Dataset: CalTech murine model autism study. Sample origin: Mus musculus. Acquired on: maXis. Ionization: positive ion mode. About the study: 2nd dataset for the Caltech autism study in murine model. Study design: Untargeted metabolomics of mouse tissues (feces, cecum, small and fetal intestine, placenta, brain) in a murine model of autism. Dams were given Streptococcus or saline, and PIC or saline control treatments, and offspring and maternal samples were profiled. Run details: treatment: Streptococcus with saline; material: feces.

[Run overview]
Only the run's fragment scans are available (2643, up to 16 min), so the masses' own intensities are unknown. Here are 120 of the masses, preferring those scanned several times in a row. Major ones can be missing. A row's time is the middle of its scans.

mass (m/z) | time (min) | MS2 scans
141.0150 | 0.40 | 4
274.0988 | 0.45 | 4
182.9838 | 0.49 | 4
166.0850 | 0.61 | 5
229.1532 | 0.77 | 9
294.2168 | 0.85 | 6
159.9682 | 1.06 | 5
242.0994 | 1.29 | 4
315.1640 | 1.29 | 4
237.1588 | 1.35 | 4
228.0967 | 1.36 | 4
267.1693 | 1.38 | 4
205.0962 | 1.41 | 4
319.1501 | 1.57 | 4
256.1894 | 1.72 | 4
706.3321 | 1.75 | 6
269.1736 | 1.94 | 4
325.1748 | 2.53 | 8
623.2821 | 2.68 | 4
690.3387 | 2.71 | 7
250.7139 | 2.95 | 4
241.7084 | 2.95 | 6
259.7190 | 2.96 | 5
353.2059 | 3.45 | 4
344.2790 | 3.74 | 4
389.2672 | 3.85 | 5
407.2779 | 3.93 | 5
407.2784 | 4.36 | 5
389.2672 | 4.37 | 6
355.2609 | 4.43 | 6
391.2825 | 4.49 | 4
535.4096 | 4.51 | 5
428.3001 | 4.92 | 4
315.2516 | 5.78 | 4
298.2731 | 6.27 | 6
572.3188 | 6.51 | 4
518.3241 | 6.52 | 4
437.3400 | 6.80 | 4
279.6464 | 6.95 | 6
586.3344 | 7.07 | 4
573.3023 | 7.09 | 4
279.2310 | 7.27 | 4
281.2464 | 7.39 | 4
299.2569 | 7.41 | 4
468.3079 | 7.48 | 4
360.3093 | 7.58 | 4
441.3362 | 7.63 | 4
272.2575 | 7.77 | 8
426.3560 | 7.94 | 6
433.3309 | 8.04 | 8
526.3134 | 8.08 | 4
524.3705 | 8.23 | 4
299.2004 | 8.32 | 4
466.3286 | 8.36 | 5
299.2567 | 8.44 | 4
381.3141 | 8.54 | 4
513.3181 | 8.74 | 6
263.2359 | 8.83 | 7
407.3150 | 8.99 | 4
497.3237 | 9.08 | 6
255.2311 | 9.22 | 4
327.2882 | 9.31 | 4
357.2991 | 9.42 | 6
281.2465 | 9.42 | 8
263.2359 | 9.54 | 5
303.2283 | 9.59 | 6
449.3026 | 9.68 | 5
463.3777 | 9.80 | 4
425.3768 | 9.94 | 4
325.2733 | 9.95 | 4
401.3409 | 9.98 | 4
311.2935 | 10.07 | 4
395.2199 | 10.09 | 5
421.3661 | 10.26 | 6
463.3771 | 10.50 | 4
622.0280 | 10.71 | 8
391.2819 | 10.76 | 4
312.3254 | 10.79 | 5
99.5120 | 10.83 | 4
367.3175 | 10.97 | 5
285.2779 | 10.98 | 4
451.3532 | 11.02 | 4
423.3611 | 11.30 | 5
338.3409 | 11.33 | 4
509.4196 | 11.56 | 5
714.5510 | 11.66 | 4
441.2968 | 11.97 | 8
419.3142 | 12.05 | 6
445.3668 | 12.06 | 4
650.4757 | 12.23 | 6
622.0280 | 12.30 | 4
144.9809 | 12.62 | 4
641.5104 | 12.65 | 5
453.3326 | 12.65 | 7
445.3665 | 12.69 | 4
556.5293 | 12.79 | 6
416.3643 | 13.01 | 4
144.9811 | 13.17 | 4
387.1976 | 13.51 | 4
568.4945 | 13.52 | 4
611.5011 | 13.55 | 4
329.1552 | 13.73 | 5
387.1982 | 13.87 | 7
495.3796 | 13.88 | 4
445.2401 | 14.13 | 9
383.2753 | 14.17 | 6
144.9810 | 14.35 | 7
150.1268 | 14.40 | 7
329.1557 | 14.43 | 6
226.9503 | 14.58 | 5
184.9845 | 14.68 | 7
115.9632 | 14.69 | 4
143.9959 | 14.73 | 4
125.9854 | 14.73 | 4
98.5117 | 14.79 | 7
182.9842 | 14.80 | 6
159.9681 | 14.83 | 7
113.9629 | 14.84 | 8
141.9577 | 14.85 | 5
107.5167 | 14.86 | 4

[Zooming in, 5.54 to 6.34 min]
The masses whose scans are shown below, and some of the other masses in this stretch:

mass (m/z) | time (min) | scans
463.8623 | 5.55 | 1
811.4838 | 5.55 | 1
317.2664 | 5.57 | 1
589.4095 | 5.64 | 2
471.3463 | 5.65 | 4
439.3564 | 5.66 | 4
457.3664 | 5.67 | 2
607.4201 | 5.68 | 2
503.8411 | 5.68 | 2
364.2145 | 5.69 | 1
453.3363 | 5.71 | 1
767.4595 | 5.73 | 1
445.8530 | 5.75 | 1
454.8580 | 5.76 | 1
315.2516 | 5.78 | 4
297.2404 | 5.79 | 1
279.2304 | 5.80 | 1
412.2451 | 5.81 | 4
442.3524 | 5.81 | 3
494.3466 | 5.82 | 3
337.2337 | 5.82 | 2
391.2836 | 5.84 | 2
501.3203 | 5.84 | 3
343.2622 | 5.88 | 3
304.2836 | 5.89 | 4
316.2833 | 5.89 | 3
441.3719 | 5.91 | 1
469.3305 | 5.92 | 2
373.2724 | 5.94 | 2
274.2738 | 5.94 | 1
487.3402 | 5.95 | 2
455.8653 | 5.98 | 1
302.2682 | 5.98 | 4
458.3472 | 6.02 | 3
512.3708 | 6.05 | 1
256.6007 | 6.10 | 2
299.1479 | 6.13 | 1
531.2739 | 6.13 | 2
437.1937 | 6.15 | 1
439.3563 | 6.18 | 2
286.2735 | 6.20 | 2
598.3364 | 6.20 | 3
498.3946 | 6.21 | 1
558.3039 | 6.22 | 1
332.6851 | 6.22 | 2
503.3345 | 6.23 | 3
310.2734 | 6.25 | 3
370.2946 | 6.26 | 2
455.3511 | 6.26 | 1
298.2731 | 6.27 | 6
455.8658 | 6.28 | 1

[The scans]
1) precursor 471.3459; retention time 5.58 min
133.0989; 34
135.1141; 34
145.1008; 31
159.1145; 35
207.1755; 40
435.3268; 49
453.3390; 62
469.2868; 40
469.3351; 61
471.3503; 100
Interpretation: By mass alone: 145.1008 C11H13+.

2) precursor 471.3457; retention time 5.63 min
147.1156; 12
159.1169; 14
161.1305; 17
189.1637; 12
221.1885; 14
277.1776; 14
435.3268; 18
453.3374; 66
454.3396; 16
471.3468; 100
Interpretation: The ion is C30H47O4+.

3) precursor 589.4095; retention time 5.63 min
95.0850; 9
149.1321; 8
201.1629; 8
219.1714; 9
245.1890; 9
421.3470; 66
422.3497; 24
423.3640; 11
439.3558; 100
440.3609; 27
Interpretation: Ion C35H57O7+, likely [M+H]+ of C35H56O7; structure open.
Peak assignments:
95.0850 C7H11+
149.1321 C11H17+
201.1629 C15H21+
245.1890 C17H25O+
439.3558 C30H47O2+

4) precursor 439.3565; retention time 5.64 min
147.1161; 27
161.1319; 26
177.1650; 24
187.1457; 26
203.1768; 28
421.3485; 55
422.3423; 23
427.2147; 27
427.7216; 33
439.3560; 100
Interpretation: The ion is C30H47O2+.

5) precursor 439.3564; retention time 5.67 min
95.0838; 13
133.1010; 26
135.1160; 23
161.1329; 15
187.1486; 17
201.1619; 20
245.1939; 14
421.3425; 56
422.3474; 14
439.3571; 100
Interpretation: The ion is C30H47O2+.

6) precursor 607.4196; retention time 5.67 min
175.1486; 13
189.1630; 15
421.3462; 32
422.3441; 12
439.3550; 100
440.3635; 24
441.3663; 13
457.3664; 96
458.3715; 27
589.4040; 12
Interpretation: Ion C35H59O8+, likely [M+H]+ of C35H58O8; structure open.
Peak assignments:
189.1630 C14H21+
439.3550 C30H47O2+
440.3635 C30H48O2+•
457.3664 C30H49O3+
589.4040 C35H57O7+

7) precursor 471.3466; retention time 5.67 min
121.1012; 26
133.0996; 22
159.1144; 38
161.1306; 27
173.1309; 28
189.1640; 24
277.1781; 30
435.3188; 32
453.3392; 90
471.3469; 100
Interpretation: The ion is C30H47O4+.

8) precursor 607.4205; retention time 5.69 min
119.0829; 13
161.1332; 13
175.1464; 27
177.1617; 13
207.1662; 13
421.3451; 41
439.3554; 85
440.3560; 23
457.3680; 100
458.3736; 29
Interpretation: Ion formula probably C35H59O8+. This scan alone may not settle the call.
Chance of each structure for C35H58O8 [M+H]+:
CC1(C)CC2C3=CCC4C5(C)CCC(O)C(C)(CO)C5CCC4(C)C3(C)CCC2(C)C(OC2OCC(O)C(O)C2O)C1O (0.15)
CC1(C)CC2C3=CCC4C5(C)CCC(O)C(C)(C)C5CCC4(C)C3(C)CCC2(COC2OC(CO)C(O)C2O)C(O)C1O (0.03)
not listed (0.82)
Peak assignments:
175.1464 C13H19+
439.3554 C30H47O2+
457.3680 C30H49O3+

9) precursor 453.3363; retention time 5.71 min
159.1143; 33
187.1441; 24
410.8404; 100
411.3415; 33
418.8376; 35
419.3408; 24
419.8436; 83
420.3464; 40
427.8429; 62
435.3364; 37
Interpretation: Ion formula probably C30H45O3+. This scan alone may not settle the call. Some main peaks are unassigned, so the spectrum may be mixed.

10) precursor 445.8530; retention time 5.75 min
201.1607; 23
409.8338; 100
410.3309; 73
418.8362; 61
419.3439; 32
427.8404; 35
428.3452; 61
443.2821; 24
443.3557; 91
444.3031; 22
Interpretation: Losses from the precursor: H2O to 427.8404.

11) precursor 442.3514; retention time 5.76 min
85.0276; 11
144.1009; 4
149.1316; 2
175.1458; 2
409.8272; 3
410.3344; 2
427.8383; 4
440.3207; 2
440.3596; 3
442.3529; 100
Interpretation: [M+H]+ of CAR 18:1;O, C25H47NO5 (rule-based lipid annotation).
Peak assignments:
85.0276 C4H5O2+
144.1009 C7H14NO2+
149.1316 C11H17+
442.3529 precursor

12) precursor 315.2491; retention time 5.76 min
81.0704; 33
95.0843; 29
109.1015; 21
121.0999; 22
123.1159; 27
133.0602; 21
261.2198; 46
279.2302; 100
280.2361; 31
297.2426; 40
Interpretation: By mass alone: 109.1015 C8H13+, 95.0843 C7H11+, 81.0704 C6H9+.

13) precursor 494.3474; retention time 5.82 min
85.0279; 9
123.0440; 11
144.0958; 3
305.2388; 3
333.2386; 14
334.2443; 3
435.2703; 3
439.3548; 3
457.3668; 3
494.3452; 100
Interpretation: Ion formula probably C28H48NO6+.

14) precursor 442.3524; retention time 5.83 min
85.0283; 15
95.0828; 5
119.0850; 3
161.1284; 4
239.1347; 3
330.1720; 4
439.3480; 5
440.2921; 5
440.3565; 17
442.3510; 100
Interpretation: Ion formula probably C25H48NO5+. This scan alone may not settle the call.

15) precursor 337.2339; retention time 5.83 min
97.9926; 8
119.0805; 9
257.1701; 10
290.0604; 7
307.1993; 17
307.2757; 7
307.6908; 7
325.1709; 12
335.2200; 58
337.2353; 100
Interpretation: Ion formula probably C18H34NaO4+. This ion alone may not settle the call.

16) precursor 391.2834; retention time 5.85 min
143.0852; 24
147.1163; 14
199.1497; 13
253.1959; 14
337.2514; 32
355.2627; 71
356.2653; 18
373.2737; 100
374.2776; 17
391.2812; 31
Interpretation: The ion is C24H39O4+.
Peak assignments:
143.0852 C11H11+
147.1163 C11H15+
337.2514 C24H33O+
355.2627 C24H35O2+
373.2737 C24H37O3+
391.2812 precursor

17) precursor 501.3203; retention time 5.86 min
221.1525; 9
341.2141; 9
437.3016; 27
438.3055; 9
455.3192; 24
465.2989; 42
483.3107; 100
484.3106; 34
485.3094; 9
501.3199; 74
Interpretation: The ion is C30H45O6+. This scan alone may not settle the call.
Peak assignments:
221.1525 C14H21O2+
437.3016 C29H41O3+
465.2989 C30H41O4+
483.3107 C30H43O5+
501.3199 precursor

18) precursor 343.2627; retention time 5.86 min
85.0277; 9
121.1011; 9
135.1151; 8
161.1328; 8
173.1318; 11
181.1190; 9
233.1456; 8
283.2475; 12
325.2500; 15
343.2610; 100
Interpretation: The ion is C23H35O2+.

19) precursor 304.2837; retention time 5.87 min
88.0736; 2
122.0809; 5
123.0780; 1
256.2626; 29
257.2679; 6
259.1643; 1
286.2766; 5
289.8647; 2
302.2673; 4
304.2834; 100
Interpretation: Ion C17H38NO3+, likely [M+H]+ of C17H37NO3; structure open. This scan alone may not settle the call.
Peak assignments:
122.0809 C4H12NO3+
256.2626 C16H34NO+
304.2834 precursor

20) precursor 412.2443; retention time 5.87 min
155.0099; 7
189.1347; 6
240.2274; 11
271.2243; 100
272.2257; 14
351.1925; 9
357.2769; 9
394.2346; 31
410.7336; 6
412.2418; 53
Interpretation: lysophosphatidylethanolamine; LPE 13:0; C18H38NO7P; [M+H]+.
Peak assignments:
155.0099 C3H8O5P+
271.2243 C16H31O3+
351.1925 C16H32O6P+
394.2346 C18H37NO6P+
412.2418 precursor

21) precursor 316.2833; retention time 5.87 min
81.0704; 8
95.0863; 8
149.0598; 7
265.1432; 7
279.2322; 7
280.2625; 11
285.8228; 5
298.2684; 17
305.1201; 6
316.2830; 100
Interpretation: Ion formula probably C18H38NO3+.

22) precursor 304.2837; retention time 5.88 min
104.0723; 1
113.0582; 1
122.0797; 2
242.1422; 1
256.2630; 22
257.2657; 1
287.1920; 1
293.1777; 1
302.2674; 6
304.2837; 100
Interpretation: Ion formula probably C17H38NO3+. Likely class: Organonitrogen compounds.
Chance of each structure:
N,N-bis(2-hydroxyethyl)tridecan-1-amine oxide, CCCCCCCCCCCCC[N+]([O-])(CCO)CCO as [M+H]+ (0.08)
tris(hydroxymethyl)-tetradecylazanium, CCCCCCCCCCCCCC[N+](CO)(CO)CO as [M]+ (0.06)
not listed (0.86)
Peak assignments:
113.0582 C6H9O2+
122.0797 C4H12NO3+
256.2630 C16H34NO+
304.2837 precursor

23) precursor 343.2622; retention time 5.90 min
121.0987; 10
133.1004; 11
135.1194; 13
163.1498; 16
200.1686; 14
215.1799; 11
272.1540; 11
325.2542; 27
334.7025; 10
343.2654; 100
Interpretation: By mass alone: 133.1004 C10H13+.

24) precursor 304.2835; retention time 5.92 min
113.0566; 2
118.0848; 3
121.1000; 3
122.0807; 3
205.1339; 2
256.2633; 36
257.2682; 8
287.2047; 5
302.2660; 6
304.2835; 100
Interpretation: Ion C17H38NO3+, likely [M+H]+ of C17H37NO3; structure open.
Peak assignments:
118.0848 C5H12NO2+
121.1000 C9H13+
122.0807 C4H12NO3+
256.2633 C16H34NO+
304.2835 precursor

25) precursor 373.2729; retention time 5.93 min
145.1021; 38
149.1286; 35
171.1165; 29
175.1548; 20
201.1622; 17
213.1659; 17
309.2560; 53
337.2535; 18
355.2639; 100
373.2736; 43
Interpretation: The ion is C24H37O3+.

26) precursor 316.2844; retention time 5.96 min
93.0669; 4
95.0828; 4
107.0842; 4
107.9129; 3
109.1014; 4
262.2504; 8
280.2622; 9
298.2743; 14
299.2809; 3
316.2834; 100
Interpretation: Ion formula probably C18H38NO3+.

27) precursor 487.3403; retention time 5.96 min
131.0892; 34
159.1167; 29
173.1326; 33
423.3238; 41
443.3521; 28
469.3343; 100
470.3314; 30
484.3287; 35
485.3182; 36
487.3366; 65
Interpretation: The ion is C30H47O5+. Some main peaks are unassigned, so the spectrum may be mixed.

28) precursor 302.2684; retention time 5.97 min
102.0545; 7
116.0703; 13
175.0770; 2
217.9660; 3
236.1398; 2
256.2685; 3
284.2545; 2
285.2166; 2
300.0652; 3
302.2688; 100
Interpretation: The ion is C17H36NO3+.

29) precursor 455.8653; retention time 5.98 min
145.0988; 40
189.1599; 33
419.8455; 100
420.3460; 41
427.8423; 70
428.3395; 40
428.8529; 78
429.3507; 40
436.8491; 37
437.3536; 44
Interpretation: Losses from the precursor: HCN to 428.8529.

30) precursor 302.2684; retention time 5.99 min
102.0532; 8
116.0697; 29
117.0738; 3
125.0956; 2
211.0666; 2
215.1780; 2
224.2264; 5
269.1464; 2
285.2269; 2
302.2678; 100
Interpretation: Ion formula probably C17H36NO3+.
Chance of each structure for C17H32O3 [M+NH4]+:
2-tetradecyloxirane-2-carboxylic acid, CCCCCCCCCCCCCCC1(C(=O)O)CO1 (0.10)
not listed (0.90)
Peak assignments:
116.0697 C5H10NO2+
125.0956 C8H13O+
302.2678 precursor

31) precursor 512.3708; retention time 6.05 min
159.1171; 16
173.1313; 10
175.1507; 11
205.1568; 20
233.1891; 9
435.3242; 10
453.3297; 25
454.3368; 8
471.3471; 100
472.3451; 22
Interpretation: The ion is C32H50NO4+. This ion alone may not settle the call.
Peak assignments:
173.1313 C13H17+
205.1568 C14H21O+
233.1891 C16H25O+
435.3242 C30H43O2+
471.3471 C30H47O4+

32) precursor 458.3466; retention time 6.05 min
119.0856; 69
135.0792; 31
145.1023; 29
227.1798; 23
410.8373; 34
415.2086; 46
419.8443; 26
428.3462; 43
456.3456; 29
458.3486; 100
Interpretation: By mass alone: 119.0856 C9H11+.

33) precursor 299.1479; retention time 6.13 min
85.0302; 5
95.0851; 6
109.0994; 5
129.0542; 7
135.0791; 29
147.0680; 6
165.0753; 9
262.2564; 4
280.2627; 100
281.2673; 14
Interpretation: By mass alone: 129.0542 C6H9O3+, 95.0851 C7H11+.

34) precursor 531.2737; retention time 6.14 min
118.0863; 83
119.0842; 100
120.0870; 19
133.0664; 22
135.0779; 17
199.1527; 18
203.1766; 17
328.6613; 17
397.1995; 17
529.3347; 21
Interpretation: By mass alone: 119.0842 C9H11+, 118.0863 C5H12NO2+.

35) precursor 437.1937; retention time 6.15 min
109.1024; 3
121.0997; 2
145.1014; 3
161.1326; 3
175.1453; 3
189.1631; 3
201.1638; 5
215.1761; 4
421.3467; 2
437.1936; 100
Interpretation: By mass alone: 161.1326 C12H17+, 145.1014 C11H13+, 121.0997 C9H13+.

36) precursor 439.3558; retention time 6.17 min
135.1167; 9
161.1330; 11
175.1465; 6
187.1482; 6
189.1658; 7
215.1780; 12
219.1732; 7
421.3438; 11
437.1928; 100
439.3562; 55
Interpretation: The ion is C30H47O2+.

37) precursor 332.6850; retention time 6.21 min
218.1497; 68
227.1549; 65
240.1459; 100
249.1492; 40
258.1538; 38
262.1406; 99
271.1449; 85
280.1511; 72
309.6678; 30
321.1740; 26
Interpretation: No confident match or formula.

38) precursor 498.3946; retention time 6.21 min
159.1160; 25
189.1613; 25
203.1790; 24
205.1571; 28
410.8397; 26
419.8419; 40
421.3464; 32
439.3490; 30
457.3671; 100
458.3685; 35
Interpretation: Ion formula probably C32H52NO3+.

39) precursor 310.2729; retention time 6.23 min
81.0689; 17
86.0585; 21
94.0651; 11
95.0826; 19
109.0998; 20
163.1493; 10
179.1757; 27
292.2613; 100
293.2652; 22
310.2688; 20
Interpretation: The ion is C19H36NO2+.
Peak assignments:
81.0689 C6H9+
94.0651 C6H8N+
109.0998 C8H13+
292.2613 C19H34NO+
310.2688 precursor

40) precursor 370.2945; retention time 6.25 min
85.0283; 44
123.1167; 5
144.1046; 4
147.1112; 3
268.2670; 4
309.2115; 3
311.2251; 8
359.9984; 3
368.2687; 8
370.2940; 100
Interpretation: The ion is C21H40NO4+.
Peak assignments:
85.0283 C4H5O2+
123.1167 C9H15+
370.2940 precursor

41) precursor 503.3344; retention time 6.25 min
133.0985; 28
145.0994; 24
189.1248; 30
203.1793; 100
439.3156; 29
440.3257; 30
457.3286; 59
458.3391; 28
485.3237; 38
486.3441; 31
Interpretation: Tentatively Medicagenic acid, CC1(C)CCC2(C(=O)O)CCC3(C)C(=CCC4C5(C)CC(O)C(O)C(C)(C(=O)O)C5CCC43C)C2C1 (C30H46O6, [M+H]+). Some main peaks are unassigned, so the spectrum may be mixed.

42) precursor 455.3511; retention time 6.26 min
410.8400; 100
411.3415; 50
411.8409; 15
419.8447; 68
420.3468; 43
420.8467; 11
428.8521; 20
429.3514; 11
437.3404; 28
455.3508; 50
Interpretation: The ion is C30H47O3+. This scan alone may not settle the call. Some main peaks are unassigned, so the spectrum may be mixed.

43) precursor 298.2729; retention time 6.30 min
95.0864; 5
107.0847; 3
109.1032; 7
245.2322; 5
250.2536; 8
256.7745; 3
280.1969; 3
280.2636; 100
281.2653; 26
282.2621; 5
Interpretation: The ion is C18H36NO2+. This scan alone may not settle the call.
Peak assignments:
280.2636 C18H34NO+

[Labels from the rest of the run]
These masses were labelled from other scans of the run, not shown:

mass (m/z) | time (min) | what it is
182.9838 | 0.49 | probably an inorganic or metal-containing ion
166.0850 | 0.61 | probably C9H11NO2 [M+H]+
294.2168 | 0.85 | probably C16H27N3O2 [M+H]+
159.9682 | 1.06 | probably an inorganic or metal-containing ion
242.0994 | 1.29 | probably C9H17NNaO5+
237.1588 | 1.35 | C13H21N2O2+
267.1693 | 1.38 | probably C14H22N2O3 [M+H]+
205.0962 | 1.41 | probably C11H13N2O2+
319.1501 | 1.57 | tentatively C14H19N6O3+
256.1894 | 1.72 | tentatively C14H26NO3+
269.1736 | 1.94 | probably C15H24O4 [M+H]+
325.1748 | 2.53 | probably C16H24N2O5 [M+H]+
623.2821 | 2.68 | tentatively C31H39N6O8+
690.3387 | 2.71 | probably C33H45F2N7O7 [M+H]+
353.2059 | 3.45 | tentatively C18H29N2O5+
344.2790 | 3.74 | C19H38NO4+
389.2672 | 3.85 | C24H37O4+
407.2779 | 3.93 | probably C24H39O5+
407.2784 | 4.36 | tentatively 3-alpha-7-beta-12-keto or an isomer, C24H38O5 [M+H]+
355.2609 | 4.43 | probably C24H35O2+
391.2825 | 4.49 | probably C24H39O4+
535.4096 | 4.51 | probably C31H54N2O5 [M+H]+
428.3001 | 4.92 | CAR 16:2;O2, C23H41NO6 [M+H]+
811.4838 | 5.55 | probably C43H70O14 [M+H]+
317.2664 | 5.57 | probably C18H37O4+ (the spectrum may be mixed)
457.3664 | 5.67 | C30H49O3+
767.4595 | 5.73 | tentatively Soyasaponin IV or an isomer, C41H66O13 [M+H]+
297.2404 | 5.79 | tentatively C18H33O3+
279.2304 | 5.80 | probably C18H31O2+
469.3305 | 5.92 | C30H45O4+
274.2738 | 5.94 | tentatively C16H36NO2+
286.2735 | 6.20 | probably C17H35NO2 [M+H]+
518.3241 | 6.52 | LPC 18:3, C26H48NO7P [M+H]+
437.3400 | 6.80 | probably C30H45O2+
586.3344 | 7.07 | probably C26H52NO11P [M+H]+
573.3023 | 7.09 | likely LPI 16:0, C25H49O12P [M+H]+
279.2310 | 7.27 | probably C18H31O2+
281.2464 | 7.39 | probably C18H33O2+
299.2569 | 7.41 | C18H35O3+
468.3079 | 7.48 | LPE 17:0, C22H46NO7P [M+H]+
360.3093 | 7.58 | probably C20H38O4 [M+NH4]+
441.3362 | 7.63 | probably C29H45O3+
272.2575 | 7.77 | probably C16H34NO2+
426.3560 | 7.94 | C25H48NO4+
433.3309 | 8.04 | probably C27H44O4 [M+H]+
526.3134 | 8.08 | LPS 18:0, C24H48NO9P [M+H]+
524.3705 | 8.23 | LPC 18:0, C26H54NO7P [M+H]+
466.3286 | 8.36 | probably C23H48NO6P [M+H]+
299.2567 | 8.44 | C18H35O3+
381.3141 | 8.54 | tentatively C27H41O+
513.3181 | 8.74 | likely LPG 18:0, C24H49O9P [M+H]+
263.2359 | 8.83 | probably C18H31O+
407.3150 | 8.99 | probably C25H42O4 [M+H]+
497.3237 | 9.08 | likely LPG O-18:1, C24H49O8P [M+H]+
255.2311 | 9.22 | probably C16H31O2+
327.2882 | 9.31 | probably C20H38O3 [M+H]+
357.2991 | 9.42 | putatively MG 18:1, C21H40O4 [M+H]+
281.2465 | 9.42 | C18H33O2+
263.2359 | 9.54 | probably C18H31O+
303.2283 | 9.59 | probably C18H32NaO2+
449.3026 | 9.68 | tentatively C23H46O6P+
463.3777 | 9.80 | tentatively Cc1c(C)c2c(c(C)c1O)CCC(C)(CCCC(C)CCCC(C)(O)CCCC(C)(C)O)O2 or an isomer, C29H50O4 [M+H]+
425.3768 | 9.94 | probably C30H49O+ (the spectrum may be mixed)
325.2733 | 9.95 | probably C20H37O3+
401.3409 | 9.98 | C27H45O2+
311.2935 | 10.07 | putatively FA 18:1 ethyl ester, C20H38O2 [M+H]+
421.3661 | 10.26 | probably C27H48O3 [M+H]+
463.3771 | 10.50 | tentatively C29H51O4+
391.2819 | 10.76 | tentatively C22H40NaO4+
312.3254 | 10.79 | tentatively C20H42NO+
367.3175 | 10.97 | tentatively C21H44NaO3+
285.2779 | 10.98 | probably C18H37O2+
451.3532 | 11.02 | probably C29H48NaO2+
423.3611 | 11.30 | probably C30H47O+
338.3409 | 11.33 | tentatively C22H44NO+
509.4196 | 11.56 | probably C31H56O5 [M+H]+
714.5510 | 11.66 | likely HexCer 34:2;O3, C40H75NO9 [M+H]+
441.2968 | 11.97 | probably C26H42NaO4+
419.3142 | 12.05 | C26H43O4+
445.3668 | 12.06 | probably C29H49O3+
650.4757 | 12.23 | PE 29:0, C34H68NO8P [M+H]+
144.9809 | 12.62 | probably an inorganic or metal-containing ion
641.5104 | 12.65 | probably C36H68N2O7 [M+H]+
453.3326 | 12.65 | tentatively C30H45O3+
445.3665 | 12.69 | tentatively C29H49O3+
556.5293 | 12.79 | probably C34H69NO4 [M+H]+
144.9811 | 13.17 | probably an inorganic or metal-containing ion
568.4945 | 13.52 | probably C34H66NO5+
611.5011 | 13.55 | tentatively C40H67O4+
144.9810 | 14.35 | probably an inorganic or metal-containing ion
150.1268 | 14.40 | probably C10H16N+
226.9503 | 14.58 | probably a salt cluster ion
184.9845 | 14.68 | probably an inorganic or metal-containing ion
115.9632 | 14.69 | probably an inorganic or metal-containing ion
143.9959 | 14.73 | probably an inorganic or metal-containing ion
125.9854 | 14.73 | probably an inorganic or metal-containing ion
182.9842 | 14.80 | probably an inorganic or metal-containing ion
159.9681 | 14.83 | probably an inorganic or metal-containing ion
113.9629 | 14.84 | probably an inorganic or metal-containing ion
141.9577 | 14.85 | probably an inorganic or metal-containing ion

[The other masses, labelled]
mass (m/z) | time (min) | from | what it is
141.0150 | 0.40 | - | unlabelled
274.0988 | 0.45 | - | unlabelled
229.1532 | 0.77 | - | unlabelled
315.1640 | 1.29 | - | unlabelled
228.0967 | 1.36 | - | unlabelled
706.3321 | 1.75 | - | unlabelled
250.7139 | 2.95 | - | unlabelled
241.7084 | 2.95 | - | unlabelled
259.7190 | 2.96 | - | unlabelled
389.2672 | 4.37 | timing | probably [M+H-H2O]+ of the molecule that gives 407.2784 (tentatively 3-alpha-7-beta-12-keto or an isomer)
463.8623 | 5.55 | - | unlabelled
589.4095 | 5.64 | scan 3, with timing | probably [M+H-H2O]+ of the molecule that gives 607.4201 (C35H58O8)
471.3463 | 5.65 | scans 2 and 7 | probably C30H47O4+
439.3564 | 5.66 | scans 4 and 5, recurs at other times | probably C30H47O2+ (perhaps background, or a peak's tail)
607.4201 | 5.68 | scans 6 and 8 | probably C35H58O8 [M+H]+
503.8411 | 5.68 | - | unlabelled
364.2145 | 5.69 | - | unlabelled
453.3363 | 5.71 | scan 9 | tentatively C30H45O3+ (the spectrum may be mixed)
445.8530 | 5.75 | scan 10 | unlabelled
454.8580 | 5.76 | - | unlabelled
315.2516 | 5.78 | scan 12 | unlabelled
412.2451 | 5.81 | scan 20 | LPE 13:0, C18H38NO7P [M+H]+
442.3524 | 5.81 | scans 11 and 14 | CAR 18:1;O, C25H47NO5 [M+H]+
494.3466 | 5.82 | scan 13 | tentatively C28H48NO6+
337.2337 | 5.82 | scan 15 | tentatively C18H34NaO4+
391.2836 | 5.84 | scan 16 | C24H39O4+
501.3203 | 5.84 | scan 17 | probably C30H45O6+
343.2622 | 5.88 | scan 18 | probably C23H35O2+
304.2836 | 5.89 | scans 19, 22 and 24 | probably C17H37NO3 [M+H]+
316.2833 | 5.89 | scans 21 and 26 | tentatively C18H38NO3+
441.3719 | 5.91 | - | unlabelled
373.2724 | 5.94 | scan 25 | probably C24H37O3+
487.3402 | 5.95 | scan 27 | probably C30H47O5+ (the spectrum may be mixed)
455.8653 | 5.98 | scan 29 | unlabelled
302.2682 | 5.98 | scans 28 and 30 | probably C17H36NO3+
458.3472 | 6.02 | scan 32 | unlabelled
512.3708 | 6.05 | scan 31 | probably C32H50NO4+
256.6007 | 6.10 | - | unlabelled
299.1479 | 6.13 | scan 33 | unlabelled
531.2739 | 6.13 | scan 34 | unlabelled
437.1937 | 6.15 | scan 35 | unlabelled
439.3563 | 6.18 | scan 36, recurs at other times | probably C30H47O2+ (perhaps background, or a peak's tail)
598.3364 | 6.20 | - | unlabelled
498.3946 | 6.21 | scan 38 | tentatively C32H52NO3+
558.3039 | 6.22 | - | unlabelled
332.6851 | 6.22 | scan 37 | unlabelled
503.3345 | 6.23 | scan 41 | tentatively Medicagenic acid, C30H46O6 [M+H]+ (the spectrum may be mixed)
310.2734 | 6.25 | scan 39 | C19H36NO2+
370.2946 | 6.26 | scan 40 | C21H40NO4+
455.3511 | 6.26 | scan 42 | probably C30H47O3+ (the spectrum may be mixed)
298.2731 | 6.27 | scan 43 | probably C18H36NO2+
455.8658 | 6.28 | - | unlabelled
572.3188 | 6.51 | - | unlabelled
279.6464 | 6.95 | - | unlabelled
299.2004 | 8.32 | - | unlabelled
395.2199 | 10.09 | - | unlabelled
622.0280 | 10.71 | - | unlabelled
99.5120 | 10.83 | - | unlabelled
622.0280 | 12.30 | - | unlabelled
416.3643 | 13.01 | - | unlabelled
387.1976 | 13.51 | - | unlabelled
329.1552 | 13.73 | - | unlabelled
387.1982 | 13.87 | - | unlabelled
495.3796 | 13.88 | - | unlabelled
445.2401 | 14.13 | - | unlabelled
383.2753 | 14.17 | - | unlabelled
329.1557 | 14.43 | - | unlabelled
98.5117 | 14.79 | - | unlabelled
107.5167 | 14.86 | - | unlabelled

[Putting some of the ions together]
- At 4.36 min, 2 masses probably come from one molecule, tentatively 3-alpha-7-beta-12-keto or an isomer (C24H38O5): 407.2784 [M+H]+ and 389.2672 [M+H-H2O]+.
- At 5.68 min, 2 masses probably come from one molecule, C35H58O8: 607.4201 [M+H]+ and 589.4095 [M+H-H2O]+.